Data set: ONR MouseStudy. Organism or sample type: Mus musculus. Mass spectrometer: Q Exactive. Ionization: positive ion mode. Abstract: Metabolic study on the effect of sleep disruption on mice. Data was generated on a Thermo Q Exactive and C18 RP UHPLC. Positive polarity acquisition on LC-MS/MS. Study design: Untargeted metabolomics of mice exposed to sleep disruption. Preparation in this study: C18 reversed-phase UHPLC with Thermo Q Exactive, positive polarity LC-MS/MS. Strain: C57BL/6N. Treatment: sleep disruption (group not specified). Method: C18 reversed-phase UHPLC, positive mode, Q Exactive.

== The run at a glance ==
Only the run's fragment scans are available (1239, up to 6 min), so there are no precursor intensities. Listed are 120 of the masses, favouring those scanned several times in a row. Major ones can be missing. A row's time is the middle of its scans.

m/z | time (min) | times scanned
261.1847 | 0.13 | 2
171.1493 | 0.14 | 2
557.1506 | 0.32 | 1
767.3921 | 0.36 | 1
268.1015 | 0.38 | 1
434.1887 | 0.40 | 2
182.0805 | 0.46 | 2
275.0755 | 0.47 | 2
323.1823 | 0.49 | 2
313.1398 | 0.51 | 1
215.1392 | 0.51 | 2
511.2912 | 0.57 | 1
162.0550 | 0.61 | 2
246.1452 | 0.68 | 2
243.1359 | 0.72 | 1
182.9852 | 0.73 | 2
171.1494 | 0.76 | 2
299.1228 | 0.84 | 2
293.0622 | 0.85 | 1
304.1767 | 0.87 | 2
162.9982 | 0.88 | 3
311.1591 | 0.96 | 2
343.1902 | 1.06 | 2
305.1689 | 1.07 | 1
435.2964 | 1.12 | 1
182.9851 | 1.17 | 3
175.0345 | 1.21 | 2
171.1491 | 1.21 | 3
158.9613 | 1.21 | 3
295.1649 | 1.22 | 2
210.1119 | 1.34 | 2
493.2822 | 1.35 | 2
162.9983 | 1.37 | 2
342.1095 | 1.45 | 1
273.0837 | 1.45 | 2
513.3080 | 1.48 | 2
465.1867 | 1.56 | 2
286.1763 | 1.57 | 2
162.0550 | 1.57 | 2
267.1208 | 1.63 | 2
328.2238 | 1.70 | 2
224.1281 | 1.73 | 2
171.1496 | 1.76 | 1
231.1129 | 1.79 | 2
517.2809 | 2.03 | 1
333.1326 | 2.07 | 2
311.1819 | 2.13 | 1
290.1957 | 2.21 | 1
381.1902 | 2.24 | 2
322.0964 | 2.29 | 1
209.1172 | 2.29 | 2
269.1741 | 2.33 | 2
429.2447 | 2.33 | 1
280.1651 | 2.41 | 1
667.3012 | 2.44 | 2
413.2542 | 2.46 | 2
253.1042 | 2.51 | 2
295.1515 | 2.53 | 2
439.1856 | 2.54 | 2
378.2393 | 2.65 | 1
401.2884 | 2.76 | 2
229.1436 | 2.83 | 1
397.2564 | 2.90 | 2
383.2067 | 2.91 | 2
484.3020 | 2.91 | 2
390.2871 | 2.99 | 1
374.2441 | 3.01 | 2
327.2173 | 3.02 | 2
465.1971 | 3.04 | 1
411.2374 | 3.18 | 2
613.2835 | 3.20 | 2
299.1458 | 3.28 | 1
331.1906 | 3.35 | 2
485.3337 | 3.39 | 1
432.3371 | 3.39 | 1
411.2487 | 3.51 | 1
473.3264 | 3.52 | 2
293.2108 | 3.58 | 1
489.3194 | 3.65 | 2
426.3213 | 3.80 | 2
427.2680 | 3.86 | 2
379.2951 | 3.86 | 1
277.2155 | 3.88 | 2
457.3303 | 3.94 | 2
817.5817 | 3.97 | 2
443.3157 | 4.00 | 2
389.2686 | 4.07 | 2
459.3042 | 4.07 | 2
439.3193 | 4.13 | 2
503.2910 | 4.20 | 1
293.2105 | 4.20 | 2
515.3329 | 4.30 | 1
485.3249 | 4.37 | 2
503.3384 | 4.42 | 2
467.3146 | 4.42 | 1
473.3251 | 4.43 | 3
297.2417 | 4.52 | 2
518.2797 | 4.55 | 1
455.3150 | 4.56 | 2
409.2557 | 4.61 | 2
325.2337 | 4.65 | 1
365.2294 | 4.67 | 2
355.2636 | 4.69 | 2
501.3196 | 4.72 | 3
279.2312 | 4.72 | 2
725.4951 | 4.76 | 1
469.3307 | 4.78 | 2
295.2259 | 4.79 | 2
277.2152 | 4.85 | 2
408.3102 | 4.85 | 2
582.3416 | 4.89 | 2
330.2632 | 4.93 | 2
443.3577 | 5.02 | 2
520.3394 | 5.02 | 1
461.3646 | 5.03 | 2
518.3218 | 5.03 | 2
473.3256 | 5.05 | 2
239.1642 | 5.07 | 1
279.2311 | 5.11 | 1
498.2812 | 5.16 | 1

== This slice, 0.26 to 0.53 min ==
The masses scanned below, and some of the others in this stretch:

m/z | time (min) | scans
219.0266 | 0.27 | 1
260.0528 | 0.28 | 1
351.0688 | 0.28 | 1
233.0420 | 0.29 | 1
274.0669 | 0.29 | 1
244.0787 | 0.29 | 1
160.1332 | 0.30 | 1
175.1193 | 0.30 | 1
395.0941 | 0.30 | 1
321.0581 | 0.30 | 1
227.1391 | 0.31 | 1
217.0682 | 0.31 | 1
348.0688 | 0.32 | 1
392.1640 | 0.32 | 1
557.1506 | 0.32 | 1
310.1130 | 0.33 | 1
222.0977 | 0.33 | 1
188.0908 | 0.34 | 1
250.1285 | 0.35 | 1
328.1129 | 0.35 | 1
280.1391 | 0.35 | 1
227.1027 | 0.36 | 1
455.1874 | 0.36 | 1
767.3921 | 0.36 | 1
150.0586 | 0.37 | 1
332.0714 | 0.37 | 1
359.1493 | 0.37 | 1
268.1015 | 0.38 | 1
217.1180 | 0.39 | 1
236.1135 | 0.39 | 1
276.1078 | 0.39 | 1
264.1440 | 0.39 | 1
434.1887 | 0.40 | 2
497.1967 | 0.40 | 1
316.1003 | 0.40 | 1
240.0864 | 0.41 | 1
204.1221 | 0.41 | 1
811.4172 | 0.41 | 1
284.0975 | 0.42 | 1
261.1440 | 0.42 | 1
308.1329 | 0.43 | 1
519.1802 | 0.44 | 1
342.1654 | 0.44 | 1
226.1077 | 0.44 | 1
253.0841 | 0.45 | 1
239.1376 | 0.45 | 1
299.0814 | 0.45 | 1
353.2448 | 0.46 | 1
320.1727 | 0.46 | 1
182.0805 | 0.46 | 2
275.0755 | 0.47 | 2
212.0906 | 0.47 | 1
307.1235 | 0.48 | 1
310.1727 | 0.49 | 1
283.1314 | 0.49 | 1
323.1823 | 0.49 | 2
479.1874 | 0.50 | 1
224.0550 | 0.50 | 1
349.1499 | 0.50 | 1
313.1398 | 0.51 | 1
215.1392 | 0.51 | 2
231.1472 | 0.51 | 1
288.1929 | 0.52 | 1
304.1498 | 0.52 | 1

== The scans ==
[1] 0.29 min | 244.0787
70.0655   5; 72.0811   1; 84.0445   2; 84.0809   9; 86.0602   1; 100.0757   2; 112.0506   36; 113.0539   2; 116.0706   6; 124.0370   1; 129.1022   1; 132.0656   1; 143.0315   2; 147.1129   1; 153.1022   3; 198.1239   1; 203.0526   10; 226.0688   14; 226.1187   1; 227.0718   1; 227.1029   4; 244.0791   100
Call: [M+Na]+ of C8H15NO6; a weak lead is N-acetylglucosamine, CC(=O)NC1C(O)OC(CO)C(O)C1O or something close to it. Class: Organooxygen compounds.
Structure candidates for C8H15NO6 [M+Na]+, most likely first: 0.35 N-acetylglucosamine, CC(=O)NC1C(O)OC(CO)C(O)C1O; 0.12 N-Acetyl-D-Mannosamine, CC(=O)NC(C=O)C(O)C(O)C(O)CO; 0.53 something else
Peak assignments: 70.0655: C4H8N+ loss of C4H7NaO6; 84.0445: C4H6NO+ loss of C4H9NaO5; 84.0809: C5H10N+ loss of C3H5NaO6; 100.0757: C5H10NO+ loss of C3H5NaO5; 116.0706: C5H10NO2+ loss of C3H5NaO4; 143.0315: C4H8NaO4+ loss of C4H7NO2; 203.0526: C6H12NaO6+ loss of C2H3N; 226.0688: C8H13NNaO5+ loss of H2O; 244.0791: C8H15NNaO6+ (precursor)

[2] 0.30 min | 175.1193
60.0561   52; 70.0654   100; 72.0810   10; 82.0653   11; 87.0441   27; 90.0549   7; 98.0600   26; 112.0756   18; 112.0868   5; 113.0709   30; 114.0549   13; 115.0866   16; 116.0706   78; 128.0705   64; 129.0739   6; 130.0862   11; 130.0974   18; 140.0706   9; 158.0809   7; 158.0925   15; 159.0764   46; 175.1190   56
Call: [M+H]+ of C6H14N4O2, probably Arginine, NC(N)=NCCCC(N)C(=O)O. Class: Carboxylic acids and derivatives.
Structure candidates for C6H14N4O2 [M+H]+, most likely first: 0.88 Arginine, NC(N)=NCCCC(N)C(=O)O; 0.12 something else
Peak assignments: 70.0654: C4H8N+ loss of C2H7N3O2; 72.0810: C4H10N+ loss of C2H5N3O2; 82.0653: C5H8N+ loss of CH7N3O2; 87.0441: C4H7O2+ loss of C2H8N4; 90.0549: C3H8NO2+ loss of C3H7N3; 98.0600: C5H8NO+ loss of CH7N3O; 112.0868: C5H10N3+ loss of CH5NO2; 113.0709: C5H9N2O+ loss of CH6N2O; 114.0549: C5H8NO2+ loss of CH7N3; 115.0866: C5H11N2O+ loss of CH4N2O; 116.0706: C5H10NO2+ (piece *CCCC(N)C(=O)O); 130.0974: C5H12N3O+ loss of CH3NO; 158.0925: C6H12N3O2+ loss of NH3; 175.1190: C6H15N4O2+ (precursor)

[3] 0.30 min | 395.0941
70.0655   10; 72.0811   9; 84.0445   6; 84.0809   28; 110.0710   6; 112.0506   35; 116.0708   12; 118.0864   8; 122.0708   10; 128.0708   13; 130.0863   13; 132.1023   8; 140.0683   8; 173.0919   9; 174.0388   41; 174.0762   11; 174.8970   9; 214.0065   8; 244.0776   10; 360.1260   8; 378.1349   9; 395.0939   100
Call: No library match. Formula: undetermined. Small ions: 173.0919 C7H13N2O3+, 132.1023 C6H14NO2+, 122.0708 C6H8N3+, 118.0864 C5H12NO2+, 116.0708 C5H10NO2+, 110.0710 C5H8N3+, 84.0809 C5H10N+, 84.0445 C4H6NO+, 72.0811 C4H10N+, 70.0655 C4H8N+. Commonly read as 84.0809 (lysine or pipecolate immonium), 84.0445 (glutamate or glutamine fragment), 70.0655 (proline immonium), though other structures fit.

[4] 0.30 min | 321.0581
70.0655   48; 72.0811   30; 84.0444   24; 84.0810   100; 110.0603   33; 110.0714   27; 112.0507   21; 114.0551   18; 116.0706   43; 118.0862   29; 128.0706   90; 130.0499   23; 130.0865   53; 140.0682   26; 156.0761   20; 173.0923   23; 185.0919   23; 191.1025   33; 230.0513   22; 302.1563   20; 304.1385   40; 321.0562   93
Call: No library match. Formula: undetermined. Small ions: 156.0761 C6H10N3O2+, 130.0499 C5H8NO3+, 118.0862 C5H12NO2+, 116.0706 C5H10NO2+, 114.0551 C5H8NO2+, 84.0810 C5H10N+, 84.0444 C4H6NO+, 72.0811 C4H10N+, 70.0655 C4H8N+. Commonly read as 84.0810 (lysine or pipecolate immonium), 84.0444 (glutamate or glutamine fragment), 70.0655 (proline immonium), though other structures fit.

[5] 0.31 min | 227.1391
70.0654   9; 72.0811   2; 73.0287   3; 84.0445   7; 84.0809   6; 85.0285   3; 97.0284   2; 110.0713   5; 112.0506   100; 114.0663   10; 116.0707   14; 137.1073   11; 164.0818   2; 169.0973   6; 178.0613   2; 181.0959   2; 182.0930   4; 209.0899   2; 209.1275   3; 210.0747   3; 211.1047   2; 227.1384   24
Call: Composition C11H19N2O3+; not identified further. This scan alone may not settle the call.

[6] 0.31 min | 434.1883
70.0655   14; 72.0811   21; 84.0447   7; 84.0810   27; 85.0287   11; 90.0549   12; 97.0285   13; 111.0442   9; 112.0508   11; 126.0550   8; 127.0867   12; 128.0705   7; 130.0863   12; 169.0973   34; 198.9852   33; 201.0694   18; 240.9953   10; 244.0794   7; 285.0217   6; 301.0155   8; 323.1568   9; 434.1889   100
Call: C17H32N5O4S2+; most likely C17H31N5O4S2 as [M+H]+. No structure assigned. This scan alone may not settle the call.
Peak assignments: 70.0655: C4H8N+; 72.0811: C4H10N+; 84.0447: C4H6NO+; 84.0810: C5H10N+; 85.0287: C4H5O2+; 90.0549: C3H8NO2+; 97.0285: C5H5O2+; 111.0442: C6H7O2+; 112.0508: C4H6N3O+; 126.0550: C6H8NO2+; 127.0867: C6H11N2O+; 128.0705: C6H10NO2+; 130.0863: C6H12NO2+; 169.0973: C8H13N2O2+; 323.1568: C12H27N4O2S2+ loss of C5H5NO2; 434.1889: C17H32N5O4S2+ (precursor)

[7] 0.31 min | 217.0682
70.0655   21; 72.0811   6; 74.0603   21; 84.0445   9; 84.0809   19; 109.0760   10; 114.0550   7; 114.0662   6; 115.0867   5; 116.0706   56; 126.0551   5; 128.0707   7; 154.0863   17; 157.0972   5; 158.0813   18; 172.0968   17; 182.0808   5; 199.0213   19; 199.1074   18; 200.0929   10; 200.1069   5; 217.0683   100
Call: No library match. Formula: undetermined. Small ions: 114.0550 C5H8NO2+, 109.0760 C6H9N2+, 84.0445 C4H6NO+, 74.0603 C3H8NO+, 70.0655 C4H8N+. Commonly read as 84.0445 (glutamate or glutamine fragment), 70.0655 (proline immonium), though other structures fit.

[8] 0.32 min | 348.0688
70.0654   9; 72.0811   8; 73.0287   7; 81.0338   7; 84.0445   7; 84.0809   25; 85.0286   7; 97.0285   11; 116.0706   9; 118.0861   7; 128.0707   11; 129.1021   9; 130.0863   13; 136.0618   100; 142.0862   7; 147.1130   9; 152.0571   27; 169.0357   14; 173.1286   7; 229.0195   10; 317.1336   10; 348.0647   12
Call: Composition C11H19KNO9+; not identified further. This ion alone may not settle the call.

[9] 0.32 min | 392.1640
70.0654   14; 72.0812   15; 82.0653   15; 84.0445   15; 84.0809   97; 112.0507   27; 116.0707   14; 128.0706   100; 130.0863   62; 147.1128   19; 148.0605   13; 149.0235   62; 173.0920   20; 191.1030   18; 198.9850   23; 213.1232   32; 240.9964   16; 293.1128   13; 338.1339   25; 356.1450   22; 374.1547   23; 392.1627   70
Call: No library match. Formula candidates: C19H26N3O4S+ 0.55; C15H26N3O9+ 0.13. Top candidate: [M+H]+ of C19H25N3O4S. Assuming C19H26N3O4S+: assigned ions: 374.1547 C19H24N3O3S+, 356.1450 C19H22N3O2S+, 338.1339 C19H20N3OS+, 213.1232 C10H17N2O3+, 191.1030 C7H15N2O4+, 173.0920 C7H13N2O3+, 149.0235 C8H5O3+, 148.0605 C5H10NO4+, 147.1128 C6H15N2O2+, 130.0863 C6H12NO2+, 128.0706 C6H10NO2+, 116.0707 C5H10NO2+, 112.0507 C4H6N3O+, 84.0809 C5H10N+, 84.0445 C4H6NO+, 82.0653 C5H8N+, 72.0812 C4H10N+, 70.0654 C4H8N+. Losses from the precursor: H2O to 374.1547, 2 H2O to 356.1450, 3 H2O to 338.1339.

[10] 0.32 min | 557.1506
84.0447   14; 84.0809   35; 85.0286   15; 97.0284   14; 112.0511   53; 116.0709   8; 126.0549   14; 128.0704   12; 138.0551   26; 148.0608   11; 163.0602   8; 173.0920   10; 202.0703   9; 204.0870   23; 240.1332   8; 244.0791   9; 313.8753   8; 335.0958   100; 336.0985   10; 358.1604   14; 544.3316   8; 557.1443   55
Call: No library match. Formula: undetermined. Small ions: 116.0709 C5H10NO2+, 85.0286 C4H5O2+, 84.0809 C5H10N+, 84.0447 C4H6NO+. Commonly read as 84.0809 (lysine or pipecolate immonium), though other structures fit.

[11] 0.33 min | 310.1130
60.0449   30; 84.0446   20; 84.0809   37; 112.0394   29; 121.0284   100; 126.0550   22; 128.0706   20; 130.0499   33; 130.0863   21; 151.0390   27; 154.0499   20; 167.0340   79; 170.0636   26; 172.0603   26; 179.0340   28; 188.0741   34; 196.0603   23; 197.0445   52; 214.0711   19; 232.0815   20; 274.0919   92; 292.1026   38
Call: [M+H]+ of C11H19NO9; best candidate, uncertain: N-acetylneuraminate, CC(=O)NC1C(O)CC(O)(C(=O)O)OC1C(O)C(O)CO. Class: Organooxygen compounds.
Structure candidates for C11H19NO9 [M+H]+, most likely first: 0.66 N-acetylneuraminate, CC(=O)NC1C(O)CC(O)(C(=O)O)OC1C(O)C(O)CO; 0.06 Aceneuramic acid, CC(=O)NC(C(O)CC(=O)C(=O)O)C(O)C(O)C(O)CO; 0.28 something else
Peak assignments: 60.0449: C2H6NO+; 84.0446: C4H6NO+; 84.0809: C5H10N+; 112.0394: C5H6NO2+ loss of C6H14O7; 121.0284: C7H5O2+; 126.0550: C6H8NO2+ loss of C5H12O7; 128.0706: C6H10NO2+ loss of C5H10O7; 130.0499: C5H8NO3+ loss of C6H12O6; 130.0863: C6H12NO2+ loss of C5H8O7; 151.0390: C8H7O3+; 154.0499: C7H8NO3+; 167.0340: C8H7O4+; 172.0603: C7H10NO4+ loss of C4H10O5; 179.0340: C9H7O4+; 196.0603: C9H10NO4+; 197.0445: C9H9O5+; 214.0711: C9H12NO5+; 232.0815: C9H14NO6+ loss of C2H6O3; 274.0919: C11H16NO7+ loss of 2 H2O; 292.1026: C11H18NO8+ loss of H2O

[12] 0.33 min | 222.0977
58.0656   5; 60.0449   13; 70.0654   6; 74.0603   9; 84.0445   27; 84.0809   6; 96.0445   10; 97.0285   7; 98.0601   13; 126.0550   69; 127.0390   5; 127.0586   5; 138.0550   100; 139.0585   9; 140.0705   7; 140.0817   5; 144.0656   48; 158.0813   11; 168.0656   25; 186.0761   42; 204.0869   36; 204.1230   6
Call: Comes out with scan 1, and the two masses fit one molecule, C8H15NO6, as [M+Na]+ there and [M+H]+ here. Neutral formula C8H15NO6 ([M+H]+); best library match N-acetylglucosamine, SMILES CC(=O)NC1C(O)OC(CO)C(O)C1O. Could also be N-Acetyl-D-Mannosamine (CC(=O)NC(C=O)C(O)C(O)C(O)CO).
Peak assignments: 58.0656: C3H8N+ loss of C5H8O6; 60.0449: C2H6NO+ loss of C6H10O5; 84.0445: C4H6NO+ loss of C4H10O5; 96.0445: C5H6NO+; 97.0285: C5H5O2+; 98.0601: C5H8NO+ loss of C3H8O5; 126.0550: C6H8NO2+; 127.0390: C6H7O3+; 138.0550: C7H8NO2+; 144.0656: C6H10NO3+ loss of C2H6O3; 168.0656: C8H10NO3+ loss of 3 H2O; 186.0761: C8H12NO4+ loss of 2 H2O; 204.0869: C8H14NO5+ loss of H2O

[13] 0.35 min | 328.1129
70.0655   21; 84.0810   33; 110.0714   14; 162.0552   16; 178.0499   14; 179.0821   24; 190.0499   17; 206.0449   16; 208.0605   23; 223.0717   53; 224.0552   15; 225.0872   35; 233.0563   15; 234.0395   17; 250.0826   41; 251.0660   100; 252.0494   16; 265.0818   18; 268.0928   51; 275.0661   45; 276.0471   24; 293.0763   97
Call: Likely metal adduct ion.

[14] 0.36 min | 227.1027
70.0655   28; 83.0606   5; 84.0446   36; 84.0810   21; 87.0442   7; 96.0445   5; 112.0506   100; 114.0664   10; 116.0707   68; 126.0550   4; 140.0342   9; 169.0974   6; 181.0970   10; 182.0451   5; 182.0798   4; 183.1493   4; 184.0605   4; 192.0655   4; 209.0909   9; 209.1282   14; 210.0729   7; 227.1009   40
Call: C10H15N2O4+; most likely C10H14N2O4 as [M+H]+. No structure assigned.
Structure candidates for C10H14N2O4 [M+H]+, most likely first: 0.28 PyroGlu-Pro, O=C1CCC(C(=O)N2CCCC2C(=O)O)N1; 0.72 something else
Peak assignments: 70.0655: C4H8N+ loss of C6H7NO4; 83.0606: C4H7N2+ loss of C6H8O4; 84.0446: C4H6NO+ loss of C6H9NO3; 84.0810: C5H10N+ loss of C5H5NO4; 87.0442: C4H7O2+ loss of C6H8N2O2; 96.0445: C5H6NO+ loss of C5H9NO3; 116.0707: C5H10NO2+ loss of C5H5NO2; 140.0342: C6H6NO3+ loss of C4H9NO; 169.0974: C8H13N2O2+ loss of C2H2O2; 181.0970: C9H13N2O2+ loss of CH2O2; 182.0451: C8H8NO4+ loss of C2H7N; 209.0909: C10H13N2O3+ loss of H2O; 227.1009: C10H15N2O4+ (precursor)

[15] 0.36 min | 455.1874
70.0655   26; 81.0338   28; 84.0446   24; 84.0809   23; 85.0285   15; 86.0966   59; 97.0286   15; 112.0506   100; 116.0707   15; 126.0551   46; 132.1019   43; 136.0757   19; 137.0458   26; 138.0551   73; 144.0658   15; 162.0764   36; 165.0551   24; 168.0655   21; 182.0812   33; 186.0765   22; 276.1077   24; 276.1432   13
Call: Best ion formula, uncertain: C17H31N2O12+.
Peak assignments: 70.0655: C4H8N+; 81.0338: C5H5O+; 84.0446: C4H6NO+; 84.0809: C5H10N+; 85.0285: C4H5O2+; 86.0966: C5H12N+; 97.0286: C5H5O2+; 116.0707: C5H10NO2+; 126.0551: C6H8NO2+; 132.1019: C6H14NO2+; 136.0757: C8H10NO+; 138.0551: C7H8NO2+; 144.0658: C6H10NO3+; 162.0764: C6H12NO4+; 165.0551: C9H9O3+; 168.0655: C8H10NO3+; 182.0812: C9H12NO3+; 186.0765: C8H12NO4+; 276.1077: C11H18NO7+ loss of C6H13NO5; 276.1432: C12H22NO6+ loss of C5H9NO6

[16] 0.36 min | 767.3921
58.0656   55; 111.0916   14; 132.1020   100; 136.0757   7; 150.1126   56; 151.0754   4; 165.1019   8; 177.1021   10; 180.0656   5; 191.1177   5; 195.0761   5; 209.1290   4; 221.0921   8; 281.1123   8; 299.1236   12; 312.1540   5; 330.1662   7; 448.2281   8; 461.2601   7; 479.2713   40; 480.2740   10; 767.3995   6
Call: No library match. Formula: undetermined. Small ions: 150.1126 C6H16NO3+, 111.0916 C6H11N2+, 58.0656 C3H8N+.

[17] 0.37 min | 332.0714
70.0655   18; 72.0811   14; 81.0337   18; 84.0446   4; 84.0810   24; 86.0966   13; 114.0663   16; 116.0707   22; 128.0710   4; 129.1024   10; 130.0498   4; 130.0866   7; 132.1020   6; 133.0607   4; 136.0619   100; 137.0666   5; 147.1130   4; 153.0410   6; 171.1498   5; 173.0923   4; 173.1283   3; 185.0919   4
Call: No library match. Formula: undetermined. Small ions: 130.0866 C6H12NO2+, 116.0707 C5H10NO2+, 86.0966 C5H12N+, 84.0810 C5H10N+, 72.0811 C4H10N+, 70.0655 C4H8N+. Commonly read as 84.0810 (lysine or pipecolate immonium), 70.0655 (proline immonium), though other structures fit.

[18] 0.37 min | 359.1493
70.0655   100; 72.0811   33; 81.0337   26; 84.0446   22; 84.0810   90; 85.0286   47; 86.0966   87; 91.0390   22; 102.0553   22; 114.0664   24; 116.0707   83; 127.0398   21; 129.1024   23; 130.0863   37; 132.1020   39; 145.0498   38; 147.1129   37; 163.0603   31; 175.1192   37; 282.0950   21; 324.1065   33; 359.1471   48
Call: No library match. Formula: undetermined. Small ions: 127.0398 C6H7O3+, 116.0707 C5H10NO2+, 102.0553 C4H8NO2+, 91.0390 C3H7O3+, 86.0966 C5H12N+, 85.0286 C4H5O2+, 84.0810 C5H10N+, 84.0446 C4H6NO+, 72.0811 C4H10N+, 70.0655 C4H8N+. Commonly read as 86.0966 (leucine or isoleucine immonium), 84.0810 (lysine or pipecolate immonium), 84.0446 (glutamate or glutamine fragment), though other structures fit.

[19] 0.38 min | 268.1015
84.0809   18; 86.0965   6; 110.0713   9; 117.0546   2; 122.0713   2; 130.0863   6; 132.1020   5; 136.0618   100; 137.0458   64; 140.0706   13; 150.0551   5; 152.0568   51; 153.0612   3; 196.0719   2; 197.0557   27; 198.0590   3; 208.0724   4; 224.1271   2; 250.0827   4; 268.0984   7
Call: [M+H]+ of C10H13N5O4, probably Adenosine, Nc1ncnc2c1ncn2C1OC(CO)C(O)C1O. Class: Purine nucleosides.
Structure candidates for C10H13N5O4 [M+H]+, most likely first: 0.72 Adenosine, Nc1ncnc2c1ncn2C1OC(CO)C(O)C1O; 0.28 something else
Peak assignments: 84.0809: C5H10N+ loss of C5H4N4O4; 110.0713: C5H8N3+ loss of C5H6N2O4; 130.0863: C6H12NO2+ loss of C4H2N4O2; 136.0618: C5H6N5+ protonated adenine; 137.0458: C5H5N4O+ loss of C5H9NO3; 140.0706: C7H10NO2+ loss of C3H4N4O2; 150.0551: C8H8NO2+ loss of C2H6N4O2; 152.0568: C5H6N5O+ loss of C5H8O3; 197.0557: C8H9N2O4+ loss of C2H5N3

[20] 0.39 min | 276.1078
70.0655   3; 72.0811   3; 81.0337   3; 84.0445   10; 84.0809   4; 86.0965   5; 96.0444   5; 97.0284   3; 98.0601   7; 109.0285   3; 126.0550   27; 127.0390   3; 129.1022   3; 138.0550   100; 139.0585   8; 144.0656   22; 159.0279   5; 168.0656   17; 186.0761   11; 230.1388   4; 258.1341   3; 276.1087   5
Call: [M+H-H2O]+ of C11H19NO8, probably N-Acetylmuramic Acid, CC(=O)NC1C(O)OC(CO)C(O)C1OC(C)C(=O)O. Class: Organooxygen compounds.
Structure candidates, most likely first: 0.75 N-Acetylmuramic Acid, CC(=O)NC1C(O)OC(CO)C(O)C1OC(C)C(=O)O as [M+H-H2O]+; 0.13 CC(O)=NC1C2OCC(O2)C(O)C1OC(C)C(=O)O as [M+H]+; 0.12 something else
Peak assignments: 84.0445: C4H6NO+ loss of C7H12O6; 86.0965: C5H12N+ loss of C6H6O7; 96.0444: C5H6NO+ loss of C6H12O6; 98.0601: C5H8NO+ loss of C6H10O6; 126.0550: C6H8NO2+ loss of C5H10O5; 138.0550: C7H8NO2+ loss of C4H10O5; 144.0656: C6H10NO3+ loss of C5H8O4; 159.0279: C6H7O5+ loss of C5H11NO2; 168.0656: C8H10NO3+ loss of C3H8O4; 186.0761: C8H12NO4+ loss of C3H6O3; 276.1087: C11H18NO7+ (precursor)

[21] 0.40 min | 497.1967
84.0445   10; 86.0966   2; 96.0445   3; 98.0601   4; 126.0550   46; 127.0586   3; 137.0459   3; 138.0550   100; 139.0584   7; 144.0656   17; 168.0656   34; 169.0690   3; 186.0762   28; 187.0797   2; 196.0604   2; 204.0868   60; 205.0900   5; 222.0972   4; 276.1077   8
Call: Putatively (NAG)(NAM)-None (C19H32N2O13, [M+H]+): CC(=O)NC1C(OC2C(CO)OC(O)C(NC(C)=O)C2OC(C)C(=O)O)OC(CO)C(O)C1O. (Organic oxygen compounds > Organooxygen compounds).
Peak assignments: 84.0445: C4H6NO+; 98.0601: C5H8NO+; 126.0550: C6H8NO2+; 138.0550: C7H8NO2+; 144.0656: C6H10NO3+; 168.0656: C8H10NO3+; 186.0762: C8H12NO4+; 204.0868: C8H14NO5+ HexNAc oxonium; 276.1077: C11H18NO7+ (piece *C1C(CO)OC(O)C(NC(C)=O)C1OC(C)C(=O)O)

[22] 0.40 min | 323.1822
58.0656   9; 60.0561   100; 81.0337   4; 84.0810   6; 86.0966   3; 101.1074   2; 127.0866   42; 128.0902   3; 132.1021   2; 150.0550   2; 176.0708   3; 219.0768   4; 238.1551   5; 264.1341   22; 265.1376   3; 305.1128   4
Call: Best ion formula, uncertain: C14H23N6O3+.
Peak assignments: 58.0656: C3H8N+; 81.0337: C5H5O+; 84.0810: C5H10N+; 127.0866: C6H11N2O+ loss of C8H12N4O2; 238.1551: C12H20N3O2+ loss of C2H3N3O; 264.1341: C13H18N3O3+ loss of CH5N3

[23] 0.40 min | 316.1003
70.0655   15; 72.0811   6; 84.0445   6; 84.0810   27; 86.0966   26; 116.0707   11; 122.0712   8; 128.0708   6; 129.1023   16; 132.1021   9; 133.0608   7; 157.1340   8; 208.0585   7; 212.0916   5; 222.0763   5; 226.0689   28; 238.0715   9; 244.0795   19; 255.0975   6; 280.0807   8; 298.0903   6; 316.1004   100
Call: C11H19NNaO8+; most likely C11H19NO8 as [M+Na]+. No structure assigned.
Structure candidates for C11H19NO8 [M+Na]+, most likely first: 0.18 N-Acetylmuramic Acid, CC(=O)NC1C(O)OC(CO)C(O)C1OC(C)C(=O)O; 0.03 CC(=O)N(C(=O)C(C)O)C1C(O)OC(CO)C(O)C1O (in silico); 0.79 something else
Peak assignments: 70.0655: C4H8N+; 72.0811: C4H10N+; 84.0445: C4H6NO+; 84.0810: C5H10N+; 86.0966: C5H12N+; 116.0707: C5H10NO2+; 128.0708: C6H10NO2+ loss of C5H9NaO6; 132.1021: C6H14NO2+ loss of C5H5NaO6; 208.0585: C8H11NNaO4+ loss of C3H8O4; 212.0916: C10H14NO4+; 222.0763: C11H12NO4+; 226.0689: C8H13NNaO5+ loss of C3H6O3; 238.0715: C11H12NO5+; 244.0795: C8H15NNaO6+ loss of C3H4O2; 298.0903: C11H17NNaO7+ loss of H2O; 316.1004: C11H19NNaO8+ (precursor)

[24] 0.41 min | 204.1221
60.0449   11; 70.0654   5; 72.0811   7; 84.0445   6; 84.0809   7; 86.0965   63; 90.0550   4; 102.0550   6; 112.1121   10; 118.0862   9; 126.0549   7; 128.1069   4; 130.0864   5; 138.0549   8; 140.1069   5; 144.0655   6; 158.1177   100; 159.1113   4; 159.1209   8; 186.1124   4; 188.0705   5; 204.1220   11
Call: Composition C9H18NO4+; not identified further. Class: Carboxylic acids and derivatives. This scan alone may not settle the call.
Peak assignments: 60.0449: C2H6NO+ loss of C7H12O3; 70.0654: C4H8N+ loss of C5H10O4; 72.0811: C4H10N+ loss of C5H8O4; 84.0445: C4H6NO+ loss of C5H12O3; 84.0809: C5H10N+ loss of C4H8O4; 86.0965: C5H12N+ loss of C4H6O4; 102.0550: C4H8NO2+ loss of C5H10O2; 112.1121: C7H14N+ loss of C2H4O4; 118.0862: C5H12NO2+ loss of C4H6O2; 126.0549: C6H8NO2+; 128.1069: C7H14NO+ loss of C2H4O3; 130.0864: C6H12NO2+ loss of C3H6O2; 138.0549: C7H8NO2+; 140.1069: C8H14NO+ loss of CH2O2 + H2O; 144.0655: C6H10NO3+ loss of C3H8O; 158.1177: C8H16NO2+ loss of CH2O2; 204.1220: C9H18NO4+ (precursor)

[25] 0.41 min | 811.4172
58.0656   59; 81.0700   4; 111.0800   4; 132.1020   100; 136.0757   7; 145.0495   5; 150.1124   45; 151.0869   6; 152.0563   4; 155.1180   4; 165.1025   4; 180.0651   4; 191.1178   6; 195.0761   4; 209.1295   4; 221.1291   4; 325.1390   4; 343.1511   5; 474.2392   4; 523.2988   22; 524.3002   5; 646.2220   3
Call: Best ion formula, uncertain: C48H55N6O6+.
Peak assignments: 58.0656: C3H8N+; 132.1020: C6H14NO2+; 136.0757: C8H10NO+; 145.0495: C6H9O4+; 150.1124: C6H16NO3+; 151.0869: C8H11N2O+; 191.1178: C11H15N2O+; 343.1511: C16H19N6O3+

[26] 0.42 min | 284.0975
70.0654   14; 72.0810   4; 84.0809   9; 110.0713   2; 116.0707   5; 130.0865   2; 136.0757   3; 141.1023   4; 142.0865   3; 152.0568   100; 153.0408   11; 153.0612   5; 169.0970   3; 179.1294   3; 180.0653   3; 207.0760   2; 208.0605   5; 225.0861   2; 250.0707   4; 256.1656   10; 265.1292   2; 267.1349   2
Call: [M+H]+ of C10H13N5O5; best candidate, uncertain: Guanosine, Nc1nc2c(ncn2C2OC(CO)C(O)C2O)c(=O)[nH]1. This scan alone may not settle the call.
Structure candidates for C10H13N5O5 [M+H]+, most likely first: 0.53 Guanosine, Nc1nc2c(ncn2C2OC(CO)C(O)C2O)c(=O)[nH]1; 0.47 something else
Peak assignments: 70.0654: C4H8N+; 84.0809: C5H10N+; 116.0707: C5H10NO2+ loss of C5H4N4O3; 152.0568: C5H6N5O+ loss of C5H8O4; 153.0408: C5H5N4O2+ loss of C5H9NO3

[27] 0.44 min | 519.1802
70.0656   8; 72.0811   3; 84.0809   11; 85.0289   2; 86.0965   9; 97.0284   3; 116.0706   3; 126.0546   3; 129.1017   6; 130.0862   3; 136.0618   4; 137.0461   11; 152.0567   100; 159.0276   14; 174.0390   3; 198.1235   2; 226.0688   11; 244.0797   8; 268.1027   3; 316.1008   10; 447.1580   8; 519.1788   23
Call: Comes out with scan 21, and the two masses fit one molecule, C19H32N2O13, as [M+H]+ there and [M+Na]+ here. That would make the ion C19H32N2NaO13+.

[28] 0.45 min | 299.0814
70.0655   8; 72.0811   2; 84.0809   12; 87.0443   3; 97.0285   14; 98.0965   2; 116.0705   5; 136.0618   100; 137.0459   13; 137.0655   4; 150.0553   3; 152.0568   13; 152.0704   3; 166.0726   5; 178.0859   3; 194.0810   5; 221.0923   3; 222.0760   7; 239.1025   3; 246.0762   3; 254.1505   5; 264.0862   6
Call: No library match. Formula: undetermined. Small ions: 84.0809 C5H10N+, 70.0655 C4H8N+.

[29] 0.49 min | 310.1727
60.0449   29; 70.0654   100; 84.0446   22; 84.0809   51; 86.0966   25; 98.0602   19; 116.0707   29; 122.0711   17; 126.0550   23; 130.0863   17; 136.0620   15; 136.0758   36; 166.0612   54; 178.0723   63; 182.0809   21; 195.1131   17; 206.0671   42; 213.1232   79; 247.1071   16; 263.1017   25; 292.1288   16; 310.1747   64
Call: Best ion formula, uncertain: C13H25N3NaO4+. This scan alone may not settle the call.
Peak assignments: 60.0449: C2H6NO+; 70.0654: C4H8N+; 84.0446: C4H6NO+; 84.0809: C5H10N+; 86.0966: C5H12N+; 98.0602: C5H8NO+; 116.0707: C5H10NO2+ loss of C8H15N2NaO2; 122.0711: C6H8N3+; 126.0550: C6H8NO2+ loss of C7H17N2NaO2; 130.0863: C6H12NO2+ loss of C7H13N2NaO2; 136.0758: C8H10NO+; 166.0612: C7H8N3O2+; 182.0809: C9H12NO3+; 195.1131: C10H15N2O2+; 213.1232: C10H17N2O3+ loss of C3H8NNaO; 310.1747: C13H25N3NaO4+ (precursor)

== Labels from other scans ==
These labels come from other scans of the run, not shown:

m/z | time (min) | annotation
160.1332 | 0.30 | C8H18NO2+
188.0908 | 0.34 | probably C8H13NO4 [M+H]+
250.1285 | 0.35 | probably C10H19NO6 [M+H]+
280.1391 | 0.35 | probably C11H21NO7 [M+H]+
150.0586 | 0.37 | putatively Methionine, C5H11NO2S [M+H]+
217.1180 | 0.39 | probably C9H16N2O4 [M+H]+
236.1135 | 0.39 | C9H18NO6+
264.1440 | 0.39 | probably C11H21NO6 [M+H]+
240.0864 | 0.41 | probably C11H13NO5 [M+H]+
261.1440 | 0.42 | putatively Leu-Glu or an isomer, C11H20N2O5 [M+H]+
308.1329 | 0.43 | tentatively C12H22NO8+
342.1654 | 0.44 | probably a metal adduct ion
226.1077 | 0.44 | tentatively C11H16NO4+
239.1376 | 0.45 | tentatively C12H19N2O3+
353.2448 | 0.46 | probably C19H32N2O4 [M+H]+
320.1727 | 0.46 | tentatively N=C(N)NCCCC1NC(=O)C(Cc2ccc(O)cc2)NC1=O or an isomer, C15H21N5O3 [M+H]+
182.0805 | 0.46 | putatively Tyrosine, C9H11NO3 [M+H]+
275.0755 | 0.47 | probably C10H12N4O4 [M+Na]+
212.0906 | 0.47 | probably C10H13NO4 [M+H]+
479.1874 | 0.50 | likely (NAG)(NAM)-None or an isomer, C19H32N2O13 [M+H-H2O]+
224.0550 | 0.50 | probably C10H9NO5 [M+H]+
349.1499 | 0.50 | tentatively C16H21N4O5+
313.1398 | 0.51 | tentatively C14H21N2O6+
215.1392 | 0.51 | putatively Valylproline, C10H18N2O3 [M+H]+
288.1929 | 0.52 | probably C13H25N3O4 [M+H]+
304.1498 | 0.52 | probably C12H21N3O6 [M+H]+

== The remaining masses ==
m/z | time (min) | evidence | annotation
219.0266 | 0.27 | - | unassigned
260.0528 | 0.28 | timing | probably [M+K]+ of the molecule that gives 222.0977 (putatively N-acetylglucosamine or an isomer)
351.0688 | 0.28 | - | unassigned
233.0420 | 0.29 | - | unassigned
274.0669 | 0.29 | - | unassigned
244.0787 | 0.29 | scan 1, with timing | probably [M+Na]+ of the molecule that gives 222.0977 (putatively N-acetylglucosamine or an isomer)
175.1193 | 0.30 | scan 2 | likely Arginine, C6H14N4O2 [M+H]+
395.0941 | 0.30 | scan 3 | unassigned
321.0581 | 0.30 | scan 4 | unassigned
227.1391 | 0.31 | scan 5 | probably C11H19N2O3+
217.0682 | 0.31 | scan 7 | unassigned
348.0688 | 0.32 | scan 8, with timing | probably [M+K]+ of the molecule that gives 310.1130 (tentatively N-acetylneuraminate)
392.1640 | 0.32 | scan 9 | unassigned
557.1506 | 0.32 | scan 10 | unassigned
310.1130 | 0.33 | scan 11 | tentatively N-acetylneuraminate, C11H19NO9 [M+H]+
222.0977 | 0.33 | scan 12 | putatively N-acetylglucosamine or an isomer, C8H15NO6 [M+H]+
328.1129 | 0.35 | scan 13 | probably a metal adduct ion
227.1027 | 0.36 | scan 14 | probably C10H14N2O4 [M+H]+
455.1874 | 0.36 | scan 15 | tentatively C17H31N2O12+
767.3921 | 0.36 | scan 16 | unassigned
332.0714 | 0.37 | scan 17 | unassigned
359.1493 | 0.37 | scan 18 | unassigned
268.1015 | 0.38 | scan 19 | likely Adenosine, C10H13N5O4 [M+H]+
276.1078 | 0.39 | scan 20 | likely N-Acetylmuramic Acid, C11H19NO8 [M+H-H2O]+
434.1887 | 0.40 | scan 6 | probably C17H31N5O4S2 [M+H]+
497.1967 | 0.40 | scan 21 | putatively (NAG)(NAM)-None, C19H32N2O13 [M+H]+
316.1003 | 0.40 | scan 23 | probably C11H19NO8 [M+Na]+
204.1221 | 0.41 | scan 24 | probably C9H18NO4+
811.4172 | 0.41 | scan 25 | tentatively C48H55N6O6+
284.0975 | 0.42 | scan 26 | tentatively Guanosine, C10H13N5O5 [M+H]+
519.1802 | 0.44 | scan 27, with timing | probably [M+Na]+ of the molecule that gives 497.1967 (putatively (NAG)(NAM)-None)
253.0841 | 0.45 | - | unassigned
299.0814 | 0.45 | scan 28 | unassigned
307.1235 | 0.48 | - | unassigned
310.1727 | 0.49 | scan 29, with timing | probably [M+Na]+ of the molecule that gives 288.1929 (C13H25N3O4)
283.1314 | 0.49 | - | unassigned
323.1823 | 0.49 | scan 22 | tentatively C14H23N6O3+
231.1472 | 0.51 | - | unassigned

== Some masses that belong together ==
- At 0.33 min, 2 masses probably come from one molecule, tentatively N-acetylneuraminate (C11H19NO9): 310.1130 [M+H]+ and 348.0688 [M+K]+.
- At 0.33 min, 3 masses probably come from one molecule, putatively N-acetylglucosamine or an isomer (C8H15NO6): 222.0977 [M+H]+, 244.0787 [M+Na]+ and 260.0528 [M+K]+.
- At 0.40 min, 2 masses probably come from one molecule, putatively (NAG)(NAM)-None (C19H32N2O13): 497.1967 [M+H]+ and 519.1802 [M+Na]+.
- At 0.52 min, 2 masses probably come from one molecule, C13H25N3O4: 288.1929 [M+H]+ and 310.1727 [M+Na]+.